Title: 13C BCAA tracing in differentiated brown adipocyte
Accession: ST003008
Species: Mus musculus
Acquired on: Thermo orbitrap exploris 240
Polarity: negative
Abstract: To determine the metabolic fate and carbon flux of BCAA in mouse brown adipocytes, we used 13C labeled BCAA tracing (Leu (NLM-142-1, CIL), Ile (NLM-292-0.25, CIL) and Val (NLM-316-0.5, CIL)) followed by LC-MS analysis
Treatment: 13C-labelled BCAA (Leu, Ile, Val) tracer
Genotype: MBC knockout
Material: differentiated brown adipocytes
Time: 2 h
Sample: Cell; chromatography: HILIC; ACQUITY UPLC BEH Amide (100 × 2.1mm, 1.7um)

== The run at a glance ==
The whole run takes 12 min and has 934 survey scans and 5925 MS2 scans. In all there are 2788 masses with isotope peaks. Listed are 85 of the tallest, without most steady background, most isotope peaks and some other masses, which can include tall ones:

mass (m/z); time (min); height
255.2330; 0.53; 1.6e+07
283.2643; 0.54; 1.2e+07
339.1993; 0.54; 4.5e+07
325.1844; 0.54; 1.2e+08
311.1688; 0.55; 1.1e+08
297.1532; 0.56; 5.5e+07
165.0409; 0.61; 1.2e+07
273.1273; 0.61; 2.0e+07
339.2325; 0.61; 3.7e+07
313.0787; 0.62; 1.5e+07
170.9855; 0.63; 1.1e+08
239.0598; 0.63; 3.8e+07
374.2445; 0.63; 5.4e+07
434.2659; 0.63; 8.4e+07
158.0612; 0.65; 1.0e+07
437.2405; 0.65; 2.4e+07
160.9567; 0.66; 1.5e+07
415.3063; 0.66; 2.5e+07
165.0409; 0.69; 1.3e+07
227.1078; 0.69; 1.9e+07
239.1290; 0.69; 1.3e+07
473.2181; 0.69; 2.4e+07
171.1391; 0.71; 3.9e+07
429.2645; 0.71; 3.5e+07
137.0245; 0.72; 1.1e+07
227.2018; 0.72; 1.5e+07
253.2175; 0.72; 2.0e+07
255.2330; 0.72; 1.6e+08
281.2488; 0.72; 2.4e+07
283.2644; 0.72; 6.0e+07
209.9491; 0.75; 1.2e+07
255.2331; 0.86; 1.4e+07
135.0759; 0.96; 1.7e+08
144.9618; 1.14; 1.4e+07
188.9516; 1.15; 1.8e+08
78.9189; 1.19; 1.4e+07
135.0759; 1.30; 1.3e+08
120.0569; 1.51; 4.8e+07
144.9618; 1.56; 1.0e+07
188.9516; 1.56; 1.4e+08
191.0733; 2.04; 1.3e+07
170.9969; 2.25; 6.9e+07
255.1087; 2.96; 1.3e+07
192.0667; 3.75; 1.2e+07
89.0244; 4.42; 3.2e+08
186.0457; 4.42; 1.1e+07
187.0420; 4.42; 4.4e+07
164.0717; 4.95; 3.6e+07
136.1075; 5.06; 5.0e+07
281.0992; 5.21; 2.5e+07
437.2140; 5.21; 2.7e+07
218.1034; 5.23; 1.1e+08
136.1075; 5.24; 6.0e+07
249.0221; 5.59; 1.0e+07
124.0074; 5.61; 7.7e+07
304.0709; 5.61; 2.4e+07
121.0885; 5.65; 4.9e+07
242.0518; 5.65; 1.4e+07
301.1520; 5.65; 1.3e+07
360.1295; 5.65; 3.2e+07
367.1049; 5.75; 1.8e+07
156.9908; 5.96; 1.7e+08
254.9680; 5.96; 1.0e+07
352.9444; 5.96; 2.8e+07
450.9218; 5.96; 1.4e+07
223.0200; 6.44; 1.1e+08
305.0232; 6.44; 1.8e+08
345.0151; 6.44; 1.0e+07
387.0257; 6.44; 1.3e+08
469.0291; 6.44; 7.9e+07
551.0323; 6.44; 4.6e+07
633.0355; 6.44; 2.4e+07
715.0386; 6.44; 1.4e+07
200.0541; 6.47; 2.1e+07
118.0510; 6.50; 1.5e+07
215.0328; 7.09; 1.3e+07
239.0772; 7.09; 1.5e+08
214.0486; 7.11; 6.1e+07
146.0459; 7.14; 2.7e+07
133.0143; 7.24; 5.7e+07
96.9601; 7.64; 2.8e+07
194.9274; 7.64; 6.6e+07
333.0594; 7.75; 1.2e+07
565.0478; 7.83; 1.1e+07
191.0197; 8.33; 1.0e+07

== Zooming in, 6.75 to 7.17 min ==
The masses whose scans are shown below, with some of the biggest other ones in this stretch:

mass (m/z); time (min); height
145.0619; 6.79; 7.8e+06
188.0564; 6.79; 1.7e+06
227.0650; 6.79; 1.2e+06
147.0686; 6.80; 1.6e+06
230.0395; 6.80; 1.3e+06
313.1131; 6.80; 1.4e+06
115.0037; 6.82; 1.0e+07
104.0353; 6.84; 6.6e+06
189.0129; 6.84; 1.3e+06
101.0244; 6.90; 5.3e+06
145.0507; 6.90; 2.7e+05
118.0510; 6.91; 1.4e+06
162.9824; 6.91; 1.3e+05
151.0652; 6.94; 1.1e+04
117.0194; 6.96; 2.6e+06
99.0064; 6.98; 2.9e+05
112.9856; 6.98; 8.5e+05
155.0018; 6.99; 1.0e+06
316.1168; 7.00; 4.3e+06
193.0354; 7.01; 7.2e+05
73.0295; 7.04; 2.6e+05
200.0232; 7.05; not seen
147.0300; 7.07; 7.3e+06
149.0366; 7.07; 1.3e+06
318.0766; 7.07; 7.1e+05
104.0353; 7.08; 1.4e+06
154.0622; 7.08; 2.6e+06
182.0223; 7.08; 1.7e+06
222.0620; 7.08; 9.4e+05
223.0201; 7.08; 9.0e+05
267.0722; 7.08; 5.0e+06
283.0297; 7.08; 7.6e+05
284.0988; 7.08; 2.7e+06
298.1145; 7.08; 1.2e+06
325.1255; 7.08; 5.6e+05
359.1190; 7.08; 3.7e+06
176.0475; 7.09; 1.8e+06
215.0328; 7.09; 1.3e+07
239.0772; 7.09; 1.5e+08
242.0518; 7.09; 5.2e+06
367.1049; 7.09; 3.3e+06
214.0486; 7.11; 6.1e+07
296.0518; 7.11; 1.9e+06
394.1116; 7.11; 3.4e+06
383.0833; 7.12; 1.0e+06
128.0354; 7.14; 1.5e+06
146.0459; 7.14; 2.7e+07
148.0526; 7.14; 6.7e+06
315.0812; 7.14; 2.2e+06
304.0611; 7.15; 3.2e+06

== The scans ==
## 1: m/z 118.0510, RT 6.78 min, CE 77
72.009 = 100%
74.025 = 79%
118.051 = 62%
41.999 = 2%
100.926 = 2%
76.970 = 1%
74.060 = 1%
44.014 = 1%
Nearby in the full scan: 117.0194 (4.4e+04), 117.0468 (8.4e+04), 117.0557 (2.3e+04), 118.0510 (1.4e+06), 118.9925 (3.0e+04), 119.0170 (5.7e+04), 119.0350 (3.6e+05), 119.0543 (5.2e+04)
The ion is C4H8NO3-. Confidence 1.00.
Peak assignments: 72.009: C2H2NO2-; 74.025: C2H4NO2-; 118.051: C4H8NO3- precursor

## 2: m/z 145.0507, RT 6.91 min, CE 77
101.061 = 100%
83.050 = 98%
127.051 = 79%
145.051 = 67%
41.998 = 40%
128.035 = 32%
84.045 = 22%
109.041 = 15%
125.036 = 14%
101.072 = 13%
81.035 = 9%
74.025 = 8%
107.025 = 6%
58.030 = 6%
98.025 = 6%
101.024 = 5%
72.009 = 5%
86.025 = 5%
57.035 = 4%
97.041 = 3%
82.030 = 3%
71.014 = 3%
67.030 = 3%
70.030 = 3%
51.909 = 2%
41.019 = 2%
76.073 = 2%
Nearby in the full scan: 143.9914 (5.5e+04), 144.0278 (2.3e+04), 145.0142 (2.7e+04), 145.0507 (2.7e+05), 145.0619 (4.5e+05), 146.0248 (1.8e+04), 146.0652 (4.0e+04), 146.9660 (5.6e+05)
The ion is C6H9O4-. The spectrum may be mixed.

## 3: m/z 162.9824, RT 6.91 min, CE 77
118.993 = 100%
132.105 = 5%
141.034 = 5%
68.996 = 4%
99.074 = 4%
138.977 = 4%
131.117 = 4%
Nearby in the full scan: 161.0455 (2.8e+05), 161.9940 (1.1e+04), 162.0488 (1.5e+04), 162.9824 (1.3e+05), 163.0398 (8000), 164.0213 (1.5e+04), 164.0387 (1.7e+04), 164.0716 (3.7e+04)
Likely PFPrA, O=C(O)C(F)(F)C(F)(F)F (C3HF5O2, [M-H]-). Confidence 0.76.
Peak assignments: 68.996: CF3-; 118.993: C2F5-
Structure candidates for C3HF5O2 [M-H]-, most likely first: PFPrA, O=C(O)C(F)(F)C(F)(F)F, p=0.76; none of these, p=0.24

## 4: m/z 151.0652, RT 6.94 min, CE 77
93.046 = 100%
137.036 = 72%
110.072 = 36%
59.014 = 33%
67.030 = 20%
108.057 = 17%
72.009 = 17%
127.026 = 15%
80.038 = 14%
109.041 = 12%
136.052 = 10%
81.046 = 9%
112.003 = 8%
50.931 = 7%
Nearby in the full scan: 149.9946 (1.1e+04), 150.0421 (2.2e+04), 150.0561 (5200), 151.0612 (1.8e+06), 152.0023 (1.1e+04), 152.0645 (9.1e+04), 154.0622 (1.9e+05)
Fragments with one fitting formula: 72.009 C2H2NO2-. The spectrum may be mixed.

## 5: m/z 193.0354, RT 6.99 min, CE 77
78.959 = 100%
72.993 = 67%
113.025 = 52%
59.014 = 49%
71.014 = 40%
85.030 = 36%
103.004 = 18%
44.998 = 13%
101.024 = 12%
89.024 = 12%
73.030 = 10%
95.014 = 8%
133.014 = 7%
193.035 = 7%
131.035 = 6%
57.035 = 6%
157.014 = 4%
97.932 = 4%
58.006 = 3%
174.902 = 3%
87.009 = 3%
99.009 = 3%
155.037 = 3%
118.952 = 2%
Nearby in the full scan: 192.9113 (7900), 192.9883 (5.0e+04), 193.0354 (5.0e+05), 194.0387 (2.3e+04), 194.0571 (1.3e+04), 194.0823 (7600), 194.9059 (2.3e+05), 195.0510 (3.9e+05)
Tentatively 2,3,4,5-tetrahydroxy-6-oxohexanoic acid, O=CC(O)C(O)C(O)C(O)C(=O)O or a related isomer (C6H10O7, [M-H]-). Confidence 0.61. Likely class: Organooxygen compounds.
Peak assignments: 44.998: CHO2-; 57.035: C3H5O-; 59.014: C2H3O2-; 71.014: C3H3O2-; 72.993: C2HO3-; 73.030: C3H5O2-; 85.030: C4H5O2-; 89.024: C3H5O3-; 95.014: C5H3O2-; 101.024: C4H5O3-; 103.004: C3H3O4-; 113.025: C5H5O3-; 131.035: C5H7O4-; 133.014: C4H5O5-; 157.014: C6H5O5-; 193.035: C6H9O7- precursor

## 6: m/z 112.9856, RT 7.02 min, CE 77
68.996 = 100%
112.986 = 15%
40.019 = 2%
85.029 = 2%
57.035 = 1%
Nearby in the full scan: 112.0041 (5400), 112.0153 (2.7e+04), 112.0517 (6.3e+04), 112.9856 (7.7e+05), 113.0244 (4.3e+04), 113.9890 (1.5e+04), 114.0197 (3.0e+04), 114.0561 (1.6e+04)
Likely Trifluoroacetic acid, O=C(O)C(F)(F)F (C2HF3O2, [M-H]-). Confidence 0.82. Likely class: Carboxylic acids and derivatives.
Peak assignments: 68.996: CF3-; 112.986: C2F3O2- precursor
Structure candidates for C2HF3O2 [M-H]-, most likely first: Trifluoroacetic acid, O=C(O)C(F)(F)F, p=0.82; none of these, p=0.18

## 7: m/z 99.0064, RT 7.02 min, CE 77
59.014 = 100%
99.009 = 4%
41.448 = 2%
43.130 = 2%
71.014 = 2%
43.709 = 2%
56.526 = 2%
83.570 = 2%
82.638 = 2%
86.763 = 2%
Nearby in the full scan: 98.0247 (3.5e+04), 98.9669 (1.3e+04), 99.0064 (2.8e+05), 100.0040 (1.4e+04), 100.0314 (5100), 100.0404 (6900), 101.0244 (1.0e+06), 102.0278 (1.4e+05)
The ion is C4H3O3-. Confidence 0.91.

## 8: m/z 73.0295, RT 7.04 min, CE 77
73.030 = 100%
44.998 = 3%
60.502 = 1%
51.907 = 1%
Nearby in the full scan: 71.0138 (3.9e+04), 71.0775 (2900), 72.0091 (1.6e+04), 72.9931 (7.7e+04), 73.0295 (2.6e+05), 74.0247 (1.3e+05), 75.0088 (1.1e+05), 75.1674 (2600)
The ion is C3H5O2-. A better scan would help confirm this. Confidence 0.98.
Peak assignments: 44.998: CHO2-; 73.030: C3H5O2- precursor
Structure candidates for C3H6O2 [M-H]-, most likely first: propionate, CCC(=O)O, p=0.09; Hydroxyacetone, CC(=O)CO, p=0.05; Methyl acetate, COC(C)=O, p=0.03; none of these, p=0.83

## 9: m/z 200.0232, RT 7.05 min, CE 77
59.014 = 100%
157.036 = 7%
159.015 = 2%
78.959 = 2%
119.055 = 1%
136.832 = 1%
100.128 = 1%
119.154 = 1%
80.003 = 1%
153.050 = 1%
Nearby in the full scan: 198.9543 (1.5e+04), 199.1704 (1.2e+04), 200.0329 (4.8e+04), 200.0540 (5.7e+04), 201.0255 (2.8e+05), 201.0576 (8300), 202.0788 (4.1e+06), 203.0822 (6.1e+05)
Candidate ion formulas, none certain: C4H10NO6S-, score 0.09. Fragments with one fitting formula: 59.014 C2H3O2-.

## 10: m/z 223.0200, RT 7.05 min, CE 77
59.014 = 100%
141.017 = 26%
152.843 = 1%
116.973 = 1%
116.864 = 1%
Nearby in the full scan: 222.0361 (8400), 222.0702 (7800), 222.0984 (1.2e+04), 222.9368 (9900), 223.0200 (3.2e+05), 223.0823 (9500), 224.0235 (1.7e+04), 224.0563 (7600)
Reads as salt cluster ion (C6H9O6Na2-). Confidence 0.97.

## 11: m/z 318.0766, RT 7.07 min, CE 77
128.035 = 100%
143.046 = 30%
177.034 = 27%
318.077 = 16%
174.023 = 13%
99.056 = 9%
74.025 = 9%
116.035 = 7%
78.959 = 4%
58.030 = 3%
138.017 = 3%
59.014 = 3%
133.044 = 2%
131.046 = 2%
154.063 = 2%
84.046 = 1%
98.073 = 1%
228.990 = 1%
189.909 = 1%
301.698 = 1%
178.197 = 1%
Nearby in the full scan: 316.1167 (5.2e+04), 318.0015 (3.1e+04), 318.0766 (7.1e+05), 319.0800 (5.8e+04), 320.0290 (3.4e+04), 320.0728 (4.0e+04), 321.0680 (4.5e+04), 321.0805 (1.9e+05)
Tentatively NC(CSCN1C(=O)CCC1C(=O)O)C(=O)NCC(=O)O or a related isomer (C11H17N3O6S, [M-H]-). Confidence 0.56. Likely class: Carboxylic acids and derivatives.
Peak assignments: 74.025: C2H4NO2-; 99.056: C4H7N2O-; 116.035: C4H6NO3-; 128.035: C5H6NO3-; 143.046: C5H7N2O3-; 174.023: C6H8NO3S-; 177.034: C5H9N2O3S-; 318.077: C11H16N3O6S- precursor

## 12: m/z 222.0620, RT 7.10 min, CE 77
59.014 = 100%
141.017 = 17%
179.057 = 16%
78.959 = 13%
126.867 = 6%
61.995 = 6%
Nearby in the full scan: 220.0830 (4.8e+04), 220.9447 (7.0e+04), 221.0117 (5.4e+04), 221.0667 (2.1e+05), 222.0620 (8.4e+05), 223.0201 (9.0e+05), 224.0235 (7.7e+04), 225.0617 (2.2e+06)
Ion formula probably C7H12NO7-. Confidence 0.67.
Peak assignments: 59.014: C2H3O2-; 179.057: C6H11O6-
Structure candidates for C7H13NO7 [M-H]-, most likely first: [(2R,3R,4S,5R)-2,3,4,5-tetrahydroxy-6-oxohexyl] carbamate, NC(=O)OCC(O)C(O)C(O)C(O)C=O, p=0.15; NC(=O)OC1OC(CO)C(O)C(O)C1O, p=0.11; [(2R,3S,5R,6R)-2,3,4,5,6-pentahydroxycyclohexyl] carbamate, NC(=O)OC1C(O)C(O)C(O)C(O)C1O, p=0.05; [2,4,5-trihydroxy-6-(hydroxymethyl)oxan-3-yl] carbamate, NC(=O)OC1C(O)OC(CO)C(O)C1O, p=0.05; NC(=O)OCC1OC(O)C(O)C(O)C1O (in silico), p=0.05; none of these, p=0.59

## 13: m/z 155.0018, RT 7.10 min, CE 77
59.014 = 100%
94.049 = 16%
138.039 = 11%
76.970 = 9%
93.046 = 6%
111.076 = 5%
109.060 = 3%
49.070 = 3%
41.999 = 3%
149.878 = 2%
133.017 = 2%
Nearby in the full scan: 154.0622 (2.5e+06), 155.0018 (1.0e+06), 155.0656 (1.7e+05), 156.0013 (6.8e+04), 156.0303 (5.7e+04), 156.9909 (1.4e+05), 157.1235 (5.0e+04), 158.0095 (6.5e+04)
Reads as inorganic or metal-containing ion. A better scan would help confirm this. Confidence 0.78.

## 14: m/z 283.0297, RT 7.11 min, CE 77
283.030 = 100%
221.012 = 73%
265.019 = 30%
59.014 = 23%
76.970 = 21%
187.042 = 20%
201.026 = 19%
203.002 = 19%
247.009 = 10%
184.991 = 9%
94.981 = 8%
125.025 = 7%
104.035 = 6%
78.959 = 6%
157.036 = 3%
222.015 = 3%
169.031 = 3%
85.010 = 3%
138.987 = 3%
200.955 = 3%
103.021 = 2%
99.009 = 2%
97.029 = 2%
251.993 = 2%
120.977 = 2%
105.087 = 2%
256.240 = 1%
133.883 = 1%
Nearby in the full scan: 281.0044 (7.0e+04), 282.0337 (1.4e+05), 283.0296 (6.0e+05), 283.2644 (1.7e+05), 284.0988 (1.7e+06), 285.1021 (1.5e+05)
Candidate ion formulas, none certain: C12H9ClFN2O3-, score 0.19. Mass differences fit H2O to 265.019, 2 H2O to 247.009. Fragments with one fitting formula: 125.025 C6H5O3-, 104.035 C3H6NO3-, 59.014 C2H3O2-.

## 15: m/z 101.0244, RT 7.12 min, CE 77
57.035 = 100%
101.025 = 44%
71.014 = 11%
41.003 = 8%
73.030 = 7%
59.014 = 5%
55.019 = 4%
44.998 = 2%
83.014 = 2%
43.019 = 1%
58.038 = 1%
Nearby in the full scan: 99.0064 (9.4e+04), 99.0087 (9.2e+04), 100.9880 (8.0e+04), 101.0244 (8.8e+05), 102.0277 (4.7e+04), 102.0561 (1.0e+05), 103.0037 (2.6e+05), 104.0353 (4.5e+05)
The ion is C4H5O3-. Confidence 1.00.
Peak assignments: 41.003: C2HO-; 57.035: C3H5O-; 59.014: C2H3O2-; 71.014: C3H3O2-; 73.030: C3H5O2-; 101.025: C4H5O3- precursor

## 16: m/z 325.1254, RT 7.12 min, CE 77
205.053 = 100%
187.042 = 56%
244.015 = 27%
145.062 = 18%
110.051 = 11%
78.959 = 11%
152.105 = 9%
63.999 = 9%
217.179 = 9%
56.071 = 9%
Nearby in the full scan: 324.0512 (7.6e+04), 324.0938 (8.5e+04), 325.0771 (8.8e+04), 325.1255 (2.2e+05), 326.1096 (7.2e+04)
Mass differences fit C6H12O6 to 145.062. Fragments with one fitting formula: 145.062 C5H9N2O3-.

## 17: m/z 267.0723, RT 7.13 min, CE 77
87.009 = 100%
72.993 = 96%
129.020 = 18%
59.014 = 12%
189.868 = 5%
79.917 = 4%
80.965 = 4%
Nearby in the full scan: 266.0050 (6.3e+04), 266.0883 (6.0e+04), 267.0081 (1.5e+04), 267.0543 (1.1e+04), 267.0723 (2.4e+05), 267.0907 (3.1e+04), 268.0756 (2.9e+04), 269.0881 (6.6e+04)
The ion is C9H15O9-. Confidence 1.00.
Peak assignments: 59.014: C2H3O2-; 72.993: C2HO3-; 87.009: C3H3O3-; 129.020: C5H5O4-

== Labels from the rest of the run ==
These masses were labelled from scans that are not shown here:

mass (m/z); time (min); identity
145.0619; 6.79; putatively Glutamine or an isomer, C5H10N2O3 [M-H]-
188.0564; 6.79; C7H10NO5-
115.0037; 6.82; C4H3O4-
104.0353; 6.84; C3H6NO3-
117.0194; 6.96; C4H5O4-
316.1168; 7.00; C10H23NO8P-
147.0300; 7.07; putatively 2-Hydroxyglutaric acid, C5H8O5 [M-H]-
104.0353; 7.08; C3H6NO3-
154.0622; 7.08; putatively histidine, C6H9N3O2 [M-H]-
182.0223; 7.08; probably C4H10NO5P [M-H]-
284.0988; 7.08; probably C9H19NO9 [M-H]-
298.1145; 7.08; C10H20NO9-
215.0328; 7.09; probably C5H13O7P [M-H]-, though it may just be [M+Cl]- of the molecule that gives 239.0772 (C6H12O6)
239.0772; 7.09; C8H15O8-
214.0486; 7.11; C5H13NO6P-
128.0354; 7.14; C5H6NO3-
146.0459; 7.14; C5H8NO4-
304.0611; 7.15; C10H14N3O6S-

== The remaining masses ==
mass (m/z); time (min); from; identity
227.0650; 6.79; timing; probably [M-H+CH3COONa]- of the molecule that gives 145.0619 (putatively Glutamine or an isomer)
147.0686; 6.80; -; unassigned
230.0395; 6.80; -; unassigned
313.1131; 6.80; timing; probably [2M+Na-2H]- of the molecule that gives 145.0619 (putatively Glutamine or an isomer)
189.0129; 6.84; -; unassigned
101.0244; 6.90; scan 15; C4H5O3-
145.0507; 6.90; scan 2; probably C6H9O4- (the spectrum may be mixed)
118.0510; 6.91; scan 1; C4H8NO3-
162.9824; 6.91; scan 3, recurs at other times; likely PFPrA, C3HF5O2 [M-H]- (perhaps background, or a peak's tail)
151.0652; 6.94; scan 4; unassigned
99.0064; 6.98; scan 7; C4H3O3-
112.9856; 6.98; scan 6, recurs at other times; likely Trifluoroacetic acid, C2HF3O2 [M-H]-, usually a lab contaminant (perhaps background, or a peak's tail)
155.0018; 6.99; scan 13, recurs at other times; probably an inorganic or metal-containing ion (perhaps background, or a peak's tail)
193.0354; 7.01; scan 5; tentatively 2,3,4,5-tetrahydroxy-6-oxohexanoic acid or an isomer, C6H10O7 [M-H]-
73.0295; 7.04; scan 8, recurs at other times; probably C3H5O2- (perhaps background, or a peak's tail)
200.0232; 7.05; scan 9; unassigned
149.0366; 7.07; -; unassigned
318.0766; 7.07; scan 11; tentatively NC(CSCN1C(=O)CCC1C(=O)O)C(=O)NCC(=O)O or an isomer, C11H17N3O6S [M-H]-
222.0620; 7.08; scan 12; tentatively C7H12NO7-
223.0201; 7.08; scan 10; probably a salt cluster ion
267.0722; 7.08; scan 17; C9H15O9-
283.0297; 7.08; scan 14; unassigned
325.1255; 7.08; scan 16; unassigned
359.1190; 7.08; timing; probably [2M-H]- of the molecule that gives 239.0772 (C6H12O6)
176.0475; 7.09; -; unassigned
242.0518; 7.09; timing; probably [M+NO3]- of the molecule that gives 239.0772 (C6H12O6)
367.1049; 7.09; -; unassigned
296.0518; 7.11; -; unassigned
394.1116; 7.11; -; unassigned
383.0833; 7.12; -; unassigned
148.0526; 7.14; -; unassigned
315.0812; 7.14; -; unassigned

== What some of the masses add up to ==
- At 6.79 min, 3 masses probably come from one molecule, putatively Glutamine or an isomer (C5H10N2O3): 145.0619 [M-H]-, 227.0650 [M-H+CH3COONa]- and 313.1131 [2M+Na-2H]-.
- At 7.09 min, 3 masses probably come from one molecule, C6H12O6: 239.0772 [M+CH3COO]-, 242.0518 [M+NO3]- and 359.1190 [2M-H]-.